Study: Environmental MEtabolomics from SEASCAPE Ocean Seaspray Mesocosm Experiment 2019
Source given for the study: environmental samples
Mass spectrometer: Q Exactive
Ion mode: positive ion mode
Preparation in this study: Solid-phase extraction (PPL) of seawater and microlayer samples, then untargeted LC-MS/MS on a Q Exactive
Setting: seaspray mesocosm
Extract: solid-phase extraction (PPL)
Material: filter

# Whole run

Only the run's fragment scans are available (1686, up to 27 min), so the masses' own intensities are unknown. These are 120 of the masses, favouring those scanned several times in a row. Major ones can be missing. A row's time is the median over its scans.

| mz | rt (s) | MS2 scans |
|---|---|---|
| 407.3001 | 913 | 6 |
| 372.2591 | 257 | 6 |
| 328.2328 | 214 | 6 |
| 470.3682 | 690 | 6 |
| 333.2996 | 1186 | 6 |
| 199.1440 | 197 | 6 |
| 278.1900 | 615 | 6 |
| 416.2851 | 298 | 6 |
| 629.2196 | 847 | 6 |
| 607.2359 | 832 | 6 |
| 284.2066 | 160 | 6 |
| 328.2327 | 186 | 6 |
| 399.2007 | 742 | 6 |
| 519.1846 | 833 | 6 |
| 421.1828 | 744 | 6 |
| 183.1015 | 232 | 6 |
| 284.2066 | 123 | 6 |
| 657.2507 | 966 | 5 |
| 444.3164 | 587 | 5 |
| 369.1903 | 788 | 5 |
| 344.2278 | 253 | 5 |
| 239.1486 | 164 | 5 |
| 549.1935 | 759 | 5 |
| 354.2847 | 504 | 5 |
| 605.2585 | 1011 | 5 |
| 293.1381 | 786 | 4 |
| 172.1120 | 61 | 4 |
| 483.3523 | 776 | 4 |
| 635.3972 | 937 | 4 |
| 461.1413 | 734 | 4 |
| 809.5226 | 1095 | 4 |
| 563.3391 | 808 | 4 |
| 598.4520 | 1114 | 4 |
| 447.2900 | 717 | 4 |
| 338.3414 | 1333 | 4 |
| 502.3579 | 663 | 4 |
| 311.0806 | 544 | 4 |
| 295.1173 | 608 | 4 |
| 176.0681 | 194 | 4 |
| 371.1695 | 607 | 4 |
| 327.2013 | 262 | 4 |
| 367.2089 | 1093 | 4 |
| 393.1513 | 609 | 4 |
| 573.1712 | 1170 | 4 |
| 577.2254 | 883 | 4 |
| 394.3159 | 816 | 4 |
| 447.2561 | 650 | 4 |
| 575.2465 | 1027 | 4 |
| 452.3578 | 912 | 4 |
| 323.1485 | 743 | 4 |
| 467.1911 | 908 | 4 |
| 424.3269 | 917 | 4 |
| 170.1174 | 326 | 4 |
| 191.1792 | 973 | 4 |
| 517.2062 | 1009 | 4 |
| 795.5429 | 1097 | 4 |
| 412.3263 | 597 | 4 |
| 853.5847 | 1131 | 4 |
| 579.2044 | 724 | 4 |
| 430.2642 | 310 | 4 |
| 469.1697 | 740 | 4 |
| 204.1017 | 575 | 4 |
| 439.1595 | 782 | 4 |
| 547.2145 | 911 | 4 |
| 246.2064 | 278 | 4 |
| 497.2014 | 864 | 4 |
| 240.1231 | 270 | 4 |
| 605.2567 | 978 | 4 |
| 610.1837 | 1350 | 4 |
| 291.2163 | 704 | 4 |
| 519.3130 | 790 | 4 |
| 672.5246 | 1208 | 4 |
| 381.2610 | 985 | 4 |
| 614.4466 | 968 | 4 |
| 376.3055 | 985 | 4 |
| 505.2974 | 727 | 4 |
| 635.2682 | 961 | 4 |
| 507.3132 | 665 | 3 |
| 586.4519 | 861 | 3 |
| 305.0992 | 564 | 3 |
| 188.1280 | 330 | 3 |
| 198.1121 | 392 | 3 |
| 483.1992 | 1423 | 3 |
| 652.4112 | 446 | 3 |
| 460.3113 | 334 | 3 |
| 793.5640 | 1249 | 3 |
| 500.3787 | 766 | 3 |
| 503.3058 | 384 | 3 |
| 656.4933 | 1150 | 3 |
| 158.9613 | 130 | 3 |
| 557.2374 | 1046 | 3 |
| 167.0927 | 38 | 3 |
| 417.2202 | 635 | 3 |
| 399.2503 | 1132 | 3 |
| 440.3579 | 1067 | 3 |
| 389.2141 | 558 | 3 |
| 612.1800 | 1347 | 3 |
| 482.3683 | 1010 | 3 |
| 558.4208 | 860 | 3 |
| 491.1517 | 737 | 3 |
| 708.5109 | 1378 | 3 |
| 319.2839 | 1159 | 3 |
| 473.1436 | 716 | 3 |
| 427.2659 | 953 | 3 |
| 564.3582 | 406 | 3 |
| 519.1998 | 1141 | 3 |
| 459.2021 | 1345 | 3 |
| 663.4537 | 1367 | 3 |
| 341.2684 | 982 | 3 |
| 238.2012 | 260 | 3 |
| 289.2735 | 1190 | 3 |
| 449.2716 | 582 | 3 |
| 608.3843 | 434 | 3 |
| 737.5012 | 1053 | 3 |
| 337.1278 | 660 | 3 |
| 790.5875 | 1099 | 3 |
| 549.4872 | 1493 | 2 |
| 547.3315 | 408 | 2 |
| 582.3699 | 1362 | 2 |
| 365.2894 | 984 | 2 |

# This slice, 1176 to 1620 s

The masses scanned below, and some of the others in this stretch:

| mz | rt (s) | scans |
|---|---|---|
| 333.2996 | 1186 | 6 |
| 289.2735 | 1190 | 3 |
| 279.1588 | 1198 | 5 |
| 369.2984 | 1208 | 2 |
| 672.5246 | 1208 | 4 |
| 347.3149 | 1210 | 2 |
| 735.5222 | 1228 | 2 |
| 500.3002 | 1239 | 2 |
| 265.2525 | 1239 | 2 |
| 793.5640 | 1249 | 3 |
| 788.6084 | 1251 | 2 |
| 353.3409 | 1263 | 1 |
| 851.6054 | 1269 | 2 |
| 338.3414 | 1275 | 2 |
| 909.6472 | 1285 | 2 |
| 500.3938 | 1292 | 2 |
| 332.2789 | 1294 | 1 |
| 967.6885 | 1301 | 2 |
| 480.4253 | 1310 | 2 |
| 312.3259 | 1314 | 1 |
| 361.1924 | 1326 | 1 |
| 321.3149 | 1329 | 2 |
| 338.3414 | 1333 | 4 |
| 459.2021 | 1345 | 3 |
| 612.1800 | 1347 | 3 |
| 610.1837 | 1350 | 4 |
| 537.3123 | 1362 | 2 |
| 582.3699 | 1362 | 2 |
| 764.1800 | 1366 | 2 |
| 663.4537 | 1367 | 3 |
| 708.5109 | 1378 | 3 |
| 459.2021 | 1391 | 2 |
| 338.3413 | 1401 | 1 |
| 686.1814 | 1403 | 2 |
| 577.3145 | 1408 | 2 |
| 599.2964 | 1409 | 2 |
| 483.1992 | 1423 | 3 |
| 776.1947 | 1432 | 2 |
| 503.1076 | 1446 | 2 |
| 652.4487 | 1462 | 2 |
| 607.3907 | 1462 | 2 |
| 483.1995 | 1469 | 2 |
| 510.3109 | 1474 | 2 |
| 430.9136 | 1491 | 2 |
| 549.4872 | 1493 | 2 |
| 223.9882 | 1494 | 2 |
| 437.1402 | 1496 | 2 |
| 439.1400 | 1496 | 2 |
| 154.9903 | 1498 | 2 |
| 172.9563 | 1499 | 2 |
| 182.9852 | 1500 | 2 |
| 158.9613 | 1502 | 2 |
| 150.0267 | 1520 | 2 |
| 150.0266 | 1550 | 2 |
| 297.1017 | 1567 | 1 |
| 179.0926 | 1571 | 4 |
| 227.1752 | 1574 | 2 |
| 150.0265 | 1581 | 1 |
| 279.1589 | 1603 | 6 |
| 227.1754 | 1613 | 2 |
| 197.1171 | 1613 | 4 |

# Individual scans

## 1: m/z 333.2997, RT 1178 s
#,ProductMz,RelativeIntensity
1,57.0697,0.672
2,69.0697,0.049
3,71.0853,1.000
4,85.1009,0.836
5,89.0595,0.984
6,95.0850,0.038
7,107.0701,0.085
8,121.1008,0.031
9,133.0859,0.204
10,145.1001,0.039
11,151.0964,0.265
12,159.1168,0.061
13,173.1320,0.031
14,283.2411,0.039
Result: Tentatively 2-[2-(2-tridecoxyethoxy)ethoxy]ethanol, CCCCCCCCCCCCCOCCOCCOCCO or a related isomer (C19H40O4, [M+H]+). Likely class: Organooxygen compounds.
Peak assignments: 57.0697 C4H9+; 69.0697 C5H9+; 71.0853 C5H11+; 85.1009 C6H13+; 107.0701 C4H11O3+; 151.0964 C6H15O4+ loss of C13H26

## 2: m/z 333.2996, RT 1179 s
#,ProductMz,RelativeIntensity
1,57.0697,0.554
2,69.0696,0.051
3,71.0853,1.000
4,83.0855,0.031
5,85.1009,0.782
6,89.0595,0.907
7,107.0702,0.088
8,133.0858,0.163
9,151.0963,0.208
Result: Tentatively 2-[2-(2-tridecoxyethoxy)ethoxy]ethanol, CCCCCCCCCCCCCOCCOCCOCCO or a related isomer (C19H40O4, [M+H]+). Likely class: Organooxygen compounds.
Peak assignments: 57.0697 C4H9+; 69.0696 C5H9+; 71.0853 C5H11+; 85.1009 C6H13+; 107.0702 C4H11O3+; 151.0963 C6H15O4+ loss of C13H26

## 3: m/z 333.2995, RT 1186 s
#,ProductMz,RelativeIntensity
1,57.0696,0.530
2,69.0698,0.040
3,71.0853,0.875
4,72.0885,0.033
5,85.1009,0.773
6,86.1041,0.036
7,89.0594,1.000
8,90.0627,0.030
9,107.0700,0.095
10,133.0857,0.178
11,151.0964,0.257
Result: Tentatively 2-[2-(2-tridecoxyethoxy)ethoxy]ethanol, CCCCCCCCCCCCCOCCOCCOCCO or a related isomer (C19H40O4, [M+H]+). Likely class: Organooxygen compounds.
Peak assignments: 57.0696 C4H9+; 69.0698 C5H9+; 71.0853 C5H11+; 85.1009 C6H13+; 107.0700 C4H11O3+; 151.0964 C6H15O4+ loss of C13H26

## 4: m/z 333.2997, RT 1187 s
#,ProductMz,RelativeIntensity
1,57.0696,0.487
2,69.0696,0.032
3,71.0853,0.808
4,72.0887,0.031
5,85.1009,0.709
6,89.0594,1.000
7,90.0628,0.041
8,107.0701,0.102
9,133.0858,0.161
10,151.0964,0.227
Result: Tentatively 2-[2-(2-tridecoxyethoxy)ethoxy]ethanol, CCCCCCCCCCCCCOCCOCCOCCO or a related isomer (C19H40O4, [M+H]+). Likely class: Organooxygen compounds.
Peak assignments: 57.0696 C4H9+; 71.0853 C5H11+; 85.1009 C6H13+; 107.0701 C4H11O3+; 151.0964 C6H15O4+ loss of C13H26

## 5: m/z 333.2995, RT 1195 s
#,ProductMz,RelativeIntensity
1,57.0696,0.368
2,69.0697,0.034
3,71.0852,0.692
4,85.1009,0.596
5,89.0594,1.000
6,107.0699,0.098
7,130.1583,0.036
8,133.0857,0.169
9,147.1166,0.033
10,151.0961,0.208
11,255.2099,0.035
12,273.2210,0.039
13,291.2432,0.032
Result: Tentatively 2-[2-(2-tridecoxyethoxy)ethoxy]ethanol, CCCCCCCCCCCCCOCCOCCOCCO or a related isomer (C19H40O4, [M+H]+). Likely class: Organooxygen compounds.
Peak assignments: 57.0696 C4H9+; 71.0852 C5H11+; 85.1009 C6H13+; 107.0699 C4H11O3+; 151.0961 C6H15O4+ loss of C13H26

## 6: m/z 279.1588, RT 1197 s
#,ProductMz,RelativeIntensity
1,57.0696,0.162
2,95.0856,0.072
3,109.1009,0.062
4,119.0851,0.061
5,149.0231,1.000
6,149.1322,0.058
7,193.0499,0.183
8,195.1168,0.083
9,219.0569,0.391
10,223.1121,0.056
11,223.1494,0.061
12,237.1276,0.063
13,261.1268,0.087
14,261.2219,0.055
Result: Tentatively Dibutyl phthalate, CCCCOC(=O)c1ccccc1C(=O)OCCCC or a related isomer (C16H22O4, [M+H]+). Likely class: Benzene and substituted derivatives.
Peak assignments: 57.0696 C4H9+; 95.0856 C7H11+ loss of C9H12O4; 109.1009 C8H13+ loss of C8H10O4; 119.0851 C9H11+ loss of C7H12O4; 149.0231 C8H5O3+ loss of C8H18O; 149.1322 C11H17+ loss of C5H6O4; 193.0499 C10H9O4+ loss of C6H14; 195.1168 C15H15+

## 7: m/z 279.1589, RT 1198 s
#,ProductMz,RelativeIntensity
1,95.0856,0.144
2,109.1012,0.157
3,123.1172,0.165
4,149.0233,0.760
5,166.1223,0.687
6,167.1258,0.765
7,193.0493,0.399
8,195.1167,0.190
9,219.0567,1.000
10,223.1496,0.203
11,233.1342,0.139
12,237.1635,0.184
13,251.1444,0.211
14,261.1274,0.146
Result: Composition C16H23O4+; not identified further. A better scan would help confirm this.

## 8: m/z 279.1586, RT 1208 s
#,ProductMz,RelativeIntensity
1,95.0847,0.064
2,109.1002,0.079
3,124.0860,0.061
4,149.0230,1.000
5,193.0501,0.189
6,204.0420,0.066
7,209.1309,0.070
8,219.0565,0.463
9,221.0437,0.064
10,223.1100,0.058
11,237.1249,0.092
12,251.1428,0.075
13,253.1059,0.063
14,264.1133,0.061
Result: Tentatively Dibutyl phthalate, CCCCOC(=O)c1ccccc1C(=O)OCCCC or a related isomer (C16H22O4, [M+H]+). Likely class: Benzene and substituted derivatives.
Peak assignments: 95.0847 C7H11+ loss of C9H12O4; 109.1002 C8H13+ loss of C8H10O4; 149.0230 C8H5O3+ loss of C8H18O; 193.0501 C10H9O4+ loss of C6H14
Ranked candidates for C16H22O4 [M+H]+: Dibutyl phthalate, CCCCOC(=O)c1ccccc1C(=O)OCCCC (22%); Octyl hydrogen phthalate, CCCCCCCCOC(=O)c1ccccc1C(=O)O (4%); Diisobutyl phthalate, CC(C)COC(=O)c1ccccc1C(=O)OCC(C)C (3%); not listed (71%)

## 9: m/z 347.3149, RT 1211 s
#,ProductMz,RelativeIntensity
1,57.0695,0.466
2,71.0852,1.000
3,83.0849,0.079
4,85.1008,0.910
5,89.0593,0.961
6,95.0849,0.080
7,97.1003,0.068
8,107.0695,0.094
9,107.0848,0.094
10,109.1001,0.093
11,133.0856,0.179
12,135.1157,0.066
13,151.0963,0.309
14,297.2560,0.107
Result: Tentatively 2-[2-(2-tetradecoxyethoxy)ethoxy]ethanol, CCCCCCCCCCCCCCOCCOCCOCCO or a related isomer (C20H42O4, [M+H]+). Likely class: Organooxygen compounds.
Peak assignments: 57.0695 C4H9+; 71.0852 C5H11+; 83.0849 C6H11+; 85.1008 C6H13+; 95.0849 C7H11+; 97.1003 C7H13+; 107.0695 C4H11O3+; 107.0848 C8H11+; 109.1001 C8H13+; 135.1157 C10H15+; 151.0963 C6H15O4+ loss of C14H28
Ranked candidates for C20H42O4 [M+H]+: 2-[2-(2-tetradecoxyethoxy)ethoxy]ethanol, CCCCCCCCCCCCCCOCCOCCOCCO (40%); not listed (60%)

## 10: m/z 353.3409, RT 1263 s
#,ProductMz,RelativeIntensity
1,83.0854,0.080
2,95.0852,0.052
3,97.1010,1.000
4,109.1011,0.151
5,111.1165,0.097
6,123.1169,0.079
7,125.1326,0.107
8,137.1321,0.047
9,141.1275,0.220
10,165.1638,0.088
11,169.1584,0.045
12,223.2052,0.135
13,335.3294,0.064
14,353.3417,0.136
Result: Composition C23H45O2+; not identified further.
Peak assignments: 83.0854 C6H11+; 95.0852 C7H11+; 97.1010 C7H13+; 109.1011 C8H13+; 111.1165 C8H15+; 123.1169 C9H15+; 125.1326 C9H17+; 137.1321 C10H17+; 141.1275 C9H17O+; 165.1638 C12H21+ loss of C11H24O2; 169.1584 C11H21O+ loss of C12H24O; 223.2052 C15H27O+ loss of C8H18O; 335.3294 C23H43O+ loss of H2O; 353.3417 C23H45O2+ (precursor)

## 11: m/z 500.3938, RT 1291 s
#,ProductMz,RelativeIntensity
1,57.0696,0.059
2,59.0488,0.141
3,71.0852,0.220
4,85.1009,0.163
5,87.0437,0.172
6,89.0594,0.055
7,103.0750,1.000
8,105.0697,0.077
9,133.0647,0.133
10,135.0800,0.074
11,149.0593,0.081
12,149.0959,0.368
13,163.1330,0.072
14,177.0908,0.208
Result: Composition C28H54NO6+; not identified further. Likely class: Phenol ethers.
Peak assignments: 57.0696 C4H9+; 59.0488 C3H7O+; 71.0852 C5H11+; 85.1009 C6H13+; 87.0437 C4H7O2+; 103.0750 C5H11O2+; 105.0697 C8H9+; 133.0647 C9H9O+; 135.0800 C9H11O+; 149.0593 C9H9O2+; 149.0959 C10H13O+; 163.1330 C8H19O3+; 177.0908 C11H13O2+

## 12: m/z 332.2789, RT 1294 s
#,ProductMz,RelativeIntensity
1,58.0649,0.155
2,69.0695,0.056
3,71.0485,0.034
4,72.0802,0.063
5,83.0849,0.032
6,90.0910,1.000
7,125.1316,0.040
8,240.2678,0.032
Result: Ion formula probably C18H38NO4+.
Peak assignments: 58.0649 C3H8N+; 69.0695 C5H9+; 72.0802 C4H10N+; 90.0910 C4H12NO+; 125.1316 C9H17+

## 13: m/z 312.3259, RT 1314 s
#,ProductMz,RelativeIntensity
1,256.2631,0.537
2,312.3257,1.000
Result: C20H42NO+; most likely C20H41NO as [M+H]+. No structure assigned.
Peak assignments: 256.2631 C16H34NO+ loss of C4H8; 312.3257 C20H42NO+ (precursor)

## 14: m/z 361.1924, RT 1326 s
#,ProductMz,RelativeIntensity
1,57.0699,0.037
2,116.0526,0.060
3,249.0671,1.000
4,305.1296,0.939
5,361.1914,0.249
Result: C21H30O3P+; most likely C21H29O3P as [M+H]+. No structure assigned. Likely class: Benzene and substituted derivatives.
Peak assignments: 249.0671 C13H14O3P+ loss of C8H16; 305.1296 C17H22O3P+ loss of C4H8; 361.1914 C21H30O3P+ (precursor)

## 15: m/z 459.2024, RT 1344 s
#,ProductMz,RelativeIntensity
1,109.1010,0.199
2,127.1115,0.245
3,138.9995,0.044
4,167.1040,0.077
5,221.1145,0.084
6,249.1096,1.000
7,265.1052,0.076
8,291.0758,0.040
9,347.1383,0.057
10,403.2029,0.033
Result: C20H36NaO8S+; most likely C20H36O8S as [M+Na]+. No structure assigned.
Peak assignments: 109.1010 C8H13+; 127.1115 C8H15O+; 138.9995 C4H4NaO4+; 167.1040 C8H16NaO2+; 221.1145 C11H18NaO3+; 249.1096 C12H18NaO4+

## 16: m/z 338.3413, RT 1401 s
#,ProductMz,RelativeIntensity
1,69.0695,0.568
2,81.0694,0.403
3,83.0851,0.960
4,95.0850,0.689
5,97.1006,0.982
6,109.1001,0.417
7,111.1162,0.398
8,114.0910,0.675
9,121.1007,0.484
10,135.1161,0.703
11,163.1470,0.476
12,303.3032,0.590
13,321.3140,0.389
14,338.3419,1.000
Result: C22H44NO+; most likely C22H43NO as [M+H]+. No structure assigned. Likely class: Fatty Acyls.
Peak assignments: 69.0695 C5H9+; 81.0694 C6H9+; 83.0851 C6H11+; 95.0850 C7H11+; 97.1006 C7H13+; 109.1001 C8H13+; 111.1162 C8H15+; 114.0910 C6H12NO+; 121.1007 C9H13+; 135.1161 C10H15+; 163.1470 C12H19+; 303.3032 C22H39+ loss of H2O + NH3; 321.3140 C22H41O+ loss of NH3; 338.3419 C22H44NO+ (precursor)

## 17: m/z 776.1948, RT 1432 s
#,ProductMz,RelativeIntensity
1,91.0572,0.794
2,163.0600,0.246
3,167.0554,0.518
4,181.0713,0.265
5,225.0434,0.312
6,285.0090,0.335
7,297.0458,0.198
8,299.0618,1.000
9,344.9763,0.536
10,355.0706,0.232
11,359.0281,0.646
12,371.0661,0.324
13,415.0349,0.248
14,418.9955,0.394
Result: Reads as siloxane background ion.

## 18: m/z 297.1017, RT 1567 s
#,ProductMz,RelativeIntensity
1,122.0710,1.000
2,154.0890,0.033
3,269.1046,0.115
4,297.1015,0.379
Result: Ion formula probably C12H17N4O3S+. A better scan would help confirm this.
Peak assignments: 122.0710 C6H8N3+ loss of C6H9NO3S; 297.1015 C12H17N4O3S+ (precursor)

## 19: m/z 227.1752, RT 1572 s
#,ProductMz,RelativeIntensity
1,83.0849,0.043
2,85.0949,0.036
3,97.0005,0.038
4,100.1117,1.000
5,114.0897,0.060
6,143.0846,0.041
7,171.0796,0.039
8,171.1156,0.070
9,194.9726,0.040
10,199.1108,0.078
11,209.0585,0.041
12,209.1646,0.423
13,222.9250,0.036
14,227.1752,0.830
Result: C12H23N2O2+; most likely C12H22N2O2 as [M+H]+. No structure assigned. A better scan would help confirm this.
Peak assignments: 83.0849 C6H11+ loss of C6H12N2O2; 100.1117 C6H14N+ loss of C6H9NO2; 209.1646 C12H21N2O+ loss of H2O; 227.1752 C12H23N2O2+ (precursor)

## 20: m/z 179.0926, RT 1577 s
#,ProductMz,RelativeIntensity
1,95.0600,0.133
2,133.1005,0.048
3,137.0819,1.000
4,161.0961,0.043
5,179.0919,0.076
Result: C8H11N4O+; most likely C8H10N4O as [M+H]+. No structure assigned.
Peak assignments: 95.0600 C5H7N2+ loss of C3H4N2O; 137.0819 C6H9N4+ loss of C2H2O; 179.0919 C8H11N4O+ (precursor)

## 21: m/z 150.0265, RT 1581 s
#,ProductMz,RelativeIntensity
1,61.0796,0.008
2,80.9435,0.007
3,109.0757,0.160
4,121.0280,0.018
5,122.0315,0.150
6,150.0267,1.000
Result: Losses from the precursor: CO to 122.0315.

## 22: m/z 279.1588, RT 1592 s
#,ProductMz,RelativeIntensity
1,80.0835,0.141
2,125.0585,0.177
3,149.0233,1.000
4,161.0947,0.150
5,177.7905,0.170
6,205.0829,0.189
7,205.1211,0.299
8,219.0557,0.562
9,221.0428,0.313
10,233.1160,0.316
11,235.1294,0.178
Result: Tentatively Dibutyl phthalate, CCCCOC(=O)c1ccccc1C(=O)OCCCC or a related isomer (C16H22O4, [M+H]+).

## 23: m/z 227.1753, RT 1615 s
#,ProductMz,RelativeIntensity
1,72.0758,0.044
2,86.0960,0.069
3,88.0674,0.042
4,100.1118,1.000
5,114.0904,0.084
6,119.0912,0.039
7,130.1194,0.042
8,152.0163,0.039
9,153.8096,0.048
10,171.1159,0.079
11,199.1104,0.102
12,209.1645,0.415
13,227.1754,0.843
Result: C12H23N2O2+; most likely C12H22N2O2 as [M+H]+. No structure assigned.
Peak assignments: 86.0960 C5H12N+ loss of C7H11NO2; 100.1118 C6H14N+ loss of C6H9NO2; 114.0904 C6H12NO+ loss of C6H11NO; 209.1645 C12H21N2O+ loss of H2O; 227.1754 C12H23N2O2+ (precursor)
Ranked candidates for C12H22N2O2 [M+H]+: 1,8-diazacyclotetradecane-2,7-dione, O=C1CCCCC(=O)NCCCCCCN1 (36%); not listed (64%)

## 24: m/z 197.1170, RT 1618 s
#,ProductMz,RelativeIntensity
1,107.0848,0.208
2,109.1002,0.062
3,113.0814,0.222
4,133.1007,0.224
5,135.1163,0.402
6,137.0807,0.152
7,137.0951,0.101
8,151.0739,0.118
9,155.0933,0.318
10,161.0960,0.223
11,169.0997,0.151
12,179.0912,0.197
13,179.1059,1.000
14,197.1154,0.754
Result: [M+H]+ of C11H16O3, probably Loliolide, CC1(C)CC(O)CC2(C)OC(=O)C=C12. A better scan would help confirm this.
Peak assignments: 107.0848 C8H11+ loss of C3H6O3; 109.1002 C8H13+ loss of C3H4O3; 133.1007 C10H13+ loss of CH2O2 + H2O; 135.1163 C10H15+ loss of CH2O3; 137.0951 C9H13O+ loss of C2H4O2; 161.0960 C11H13O+ loss of 2 H2O; 179.1059 C11H15O2+ loss of H2O; 197.1154 C11H17O3+ (precursor)
Ranked candidates for C11H16O3 [M+H]+: Loliolide, CC1(C)CC(O)CC2(C)OC(=O)C=C12 (83%); not listed (17%)

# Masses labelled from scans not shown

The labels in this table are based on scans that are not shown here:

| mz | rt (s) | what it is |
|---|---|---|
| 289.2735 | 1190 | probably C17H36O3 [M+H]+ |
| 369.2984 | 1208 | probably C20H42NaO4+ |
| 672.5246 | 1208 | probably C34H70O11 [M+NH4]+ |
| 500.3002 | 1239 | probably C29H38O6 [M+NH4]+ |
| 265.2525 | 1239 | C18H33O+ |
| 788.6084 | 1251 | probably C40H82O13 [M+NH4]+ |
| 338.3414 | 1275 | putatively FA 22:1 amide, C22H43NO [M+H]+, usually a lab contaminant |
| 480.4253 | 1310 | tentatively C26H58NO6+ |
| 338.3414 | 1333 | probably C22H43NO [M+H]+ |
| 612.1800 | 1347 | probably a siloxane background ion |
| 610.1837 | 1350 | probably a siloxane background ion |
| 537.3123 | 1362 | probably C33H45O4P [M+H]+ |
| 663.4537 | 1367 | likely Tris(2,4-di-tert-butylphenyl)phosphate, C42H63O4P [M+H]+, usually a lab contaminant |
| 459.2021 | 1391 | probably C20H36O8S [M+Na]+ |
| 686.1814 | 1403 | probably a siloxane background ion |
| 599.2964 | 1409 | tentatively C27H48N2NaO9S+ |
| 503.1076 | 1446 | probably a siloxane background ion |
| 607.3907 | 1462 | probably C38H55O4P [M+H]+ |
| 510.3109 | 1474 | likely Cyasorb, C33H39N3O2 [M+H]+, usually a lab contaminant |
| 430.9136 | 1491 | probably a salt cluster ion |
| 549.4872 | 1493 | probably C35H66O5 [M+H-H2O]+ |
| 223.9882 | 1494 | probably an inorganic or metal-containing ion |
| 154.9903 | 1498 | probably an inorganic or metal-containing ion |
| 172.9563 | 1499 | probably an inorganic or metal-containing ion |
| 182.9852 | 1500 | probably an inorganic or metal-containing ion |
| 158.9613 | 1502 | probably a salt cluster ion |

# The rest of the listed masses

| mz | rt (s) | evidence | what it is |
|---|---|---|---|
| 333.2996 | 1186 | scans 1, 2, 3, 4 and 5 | tentatively 2-[2-(2-tridecoxyethoxy)ethoxy]ethanol or an isomer, C19H40O4 [M+H]+, usually a lab contaminant |
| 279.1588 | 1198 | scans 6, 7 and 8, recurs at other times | tentatively Dibutyl phthalate or an isomer, C16H22O4 [M+H]+, usually a lab contaminant (perhaps background, or a peak's tail) |
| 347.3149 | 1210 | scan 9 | tentatively 2-[2-(2-tetradecoxyethoxy)ethoxy]ethanol or an isomer, C20H42O4 [M+H]+, usually a lab contaminant |
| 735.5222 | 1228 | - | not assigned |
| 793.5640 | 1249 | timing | probably [M+Na]+ of the molecule that gives 788.6084 (C40H82O13) |
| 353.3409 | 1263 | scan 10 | C23H45O2+ |
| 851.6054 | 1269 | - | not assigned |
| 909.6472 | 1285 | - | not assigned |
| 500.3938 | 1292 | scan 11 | C28H54NO6+ |
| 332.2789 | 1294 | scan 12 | tentatively C18H38NO4+ |
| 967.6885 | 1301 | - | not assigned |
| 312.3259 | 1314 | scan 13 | probably C20H41NO [M+H]+ |
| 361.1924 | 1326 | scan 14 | probably C21H29O3P [M+H]+ |
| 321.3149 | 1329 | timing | probably [M+H-NH3]+ of the molecule that gives 338.3414 (C22H43NO) |
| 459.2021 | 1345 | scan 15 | probably C20H36O8S [M+Na]+ |
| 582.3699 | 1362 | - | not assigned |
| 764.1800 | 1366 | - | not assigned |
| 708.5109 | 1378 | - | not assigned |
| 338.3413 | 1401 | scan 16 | probably C22H43NO [M+H]+ |
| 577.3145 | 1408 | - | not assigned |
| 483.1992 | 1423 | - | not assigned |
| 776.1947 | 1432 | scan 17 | probably a siloxane background ion |
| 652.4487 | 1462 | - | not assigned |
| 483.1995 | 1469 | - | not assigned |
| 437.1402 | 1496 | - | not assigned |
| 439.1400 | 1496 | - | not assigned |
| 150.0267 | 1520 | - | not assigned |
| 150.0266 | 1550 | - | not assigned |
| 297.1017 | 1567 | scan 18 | tentatively C12H17N4O3S+ |
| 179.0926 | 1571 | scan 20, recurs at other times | probably C8H10N4O [M+H]+ (perhaps background, or a peak's tail) |
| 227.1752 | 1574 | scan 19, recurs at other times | probably C12H22N2O2 [M+H]+ (perhaps background, or a peak's tail) |
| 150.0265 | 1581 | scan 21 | not assigned |
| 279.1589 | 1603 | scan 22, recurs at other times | tentatively Dibutyl phthalate or an isomer, C16H22O4 [M+H]+, usually a lab contaminant (perhaps background, or a peak's tail) |
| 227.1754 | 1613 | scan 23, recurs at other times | probably C12H22N2O2 [M+H]+ (perhaps background, or a peak's tail) |
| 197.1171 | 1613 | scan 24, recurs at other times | likely Loliolide, C11H16O3 [M+H]+ (perhaps background, or a peak's tail) |

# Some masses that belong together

- At 1251 s, 2 masses probably come from one molecule, C40H82O13: 788.6084 [M+NH4]+ and 793.5640 [M+Na]+.
- At 1333 s, 2 masses probably come from one molecule, C22H43NO: 338.3414 [M+H]+ and 321.3149 [M+H-NH3]+.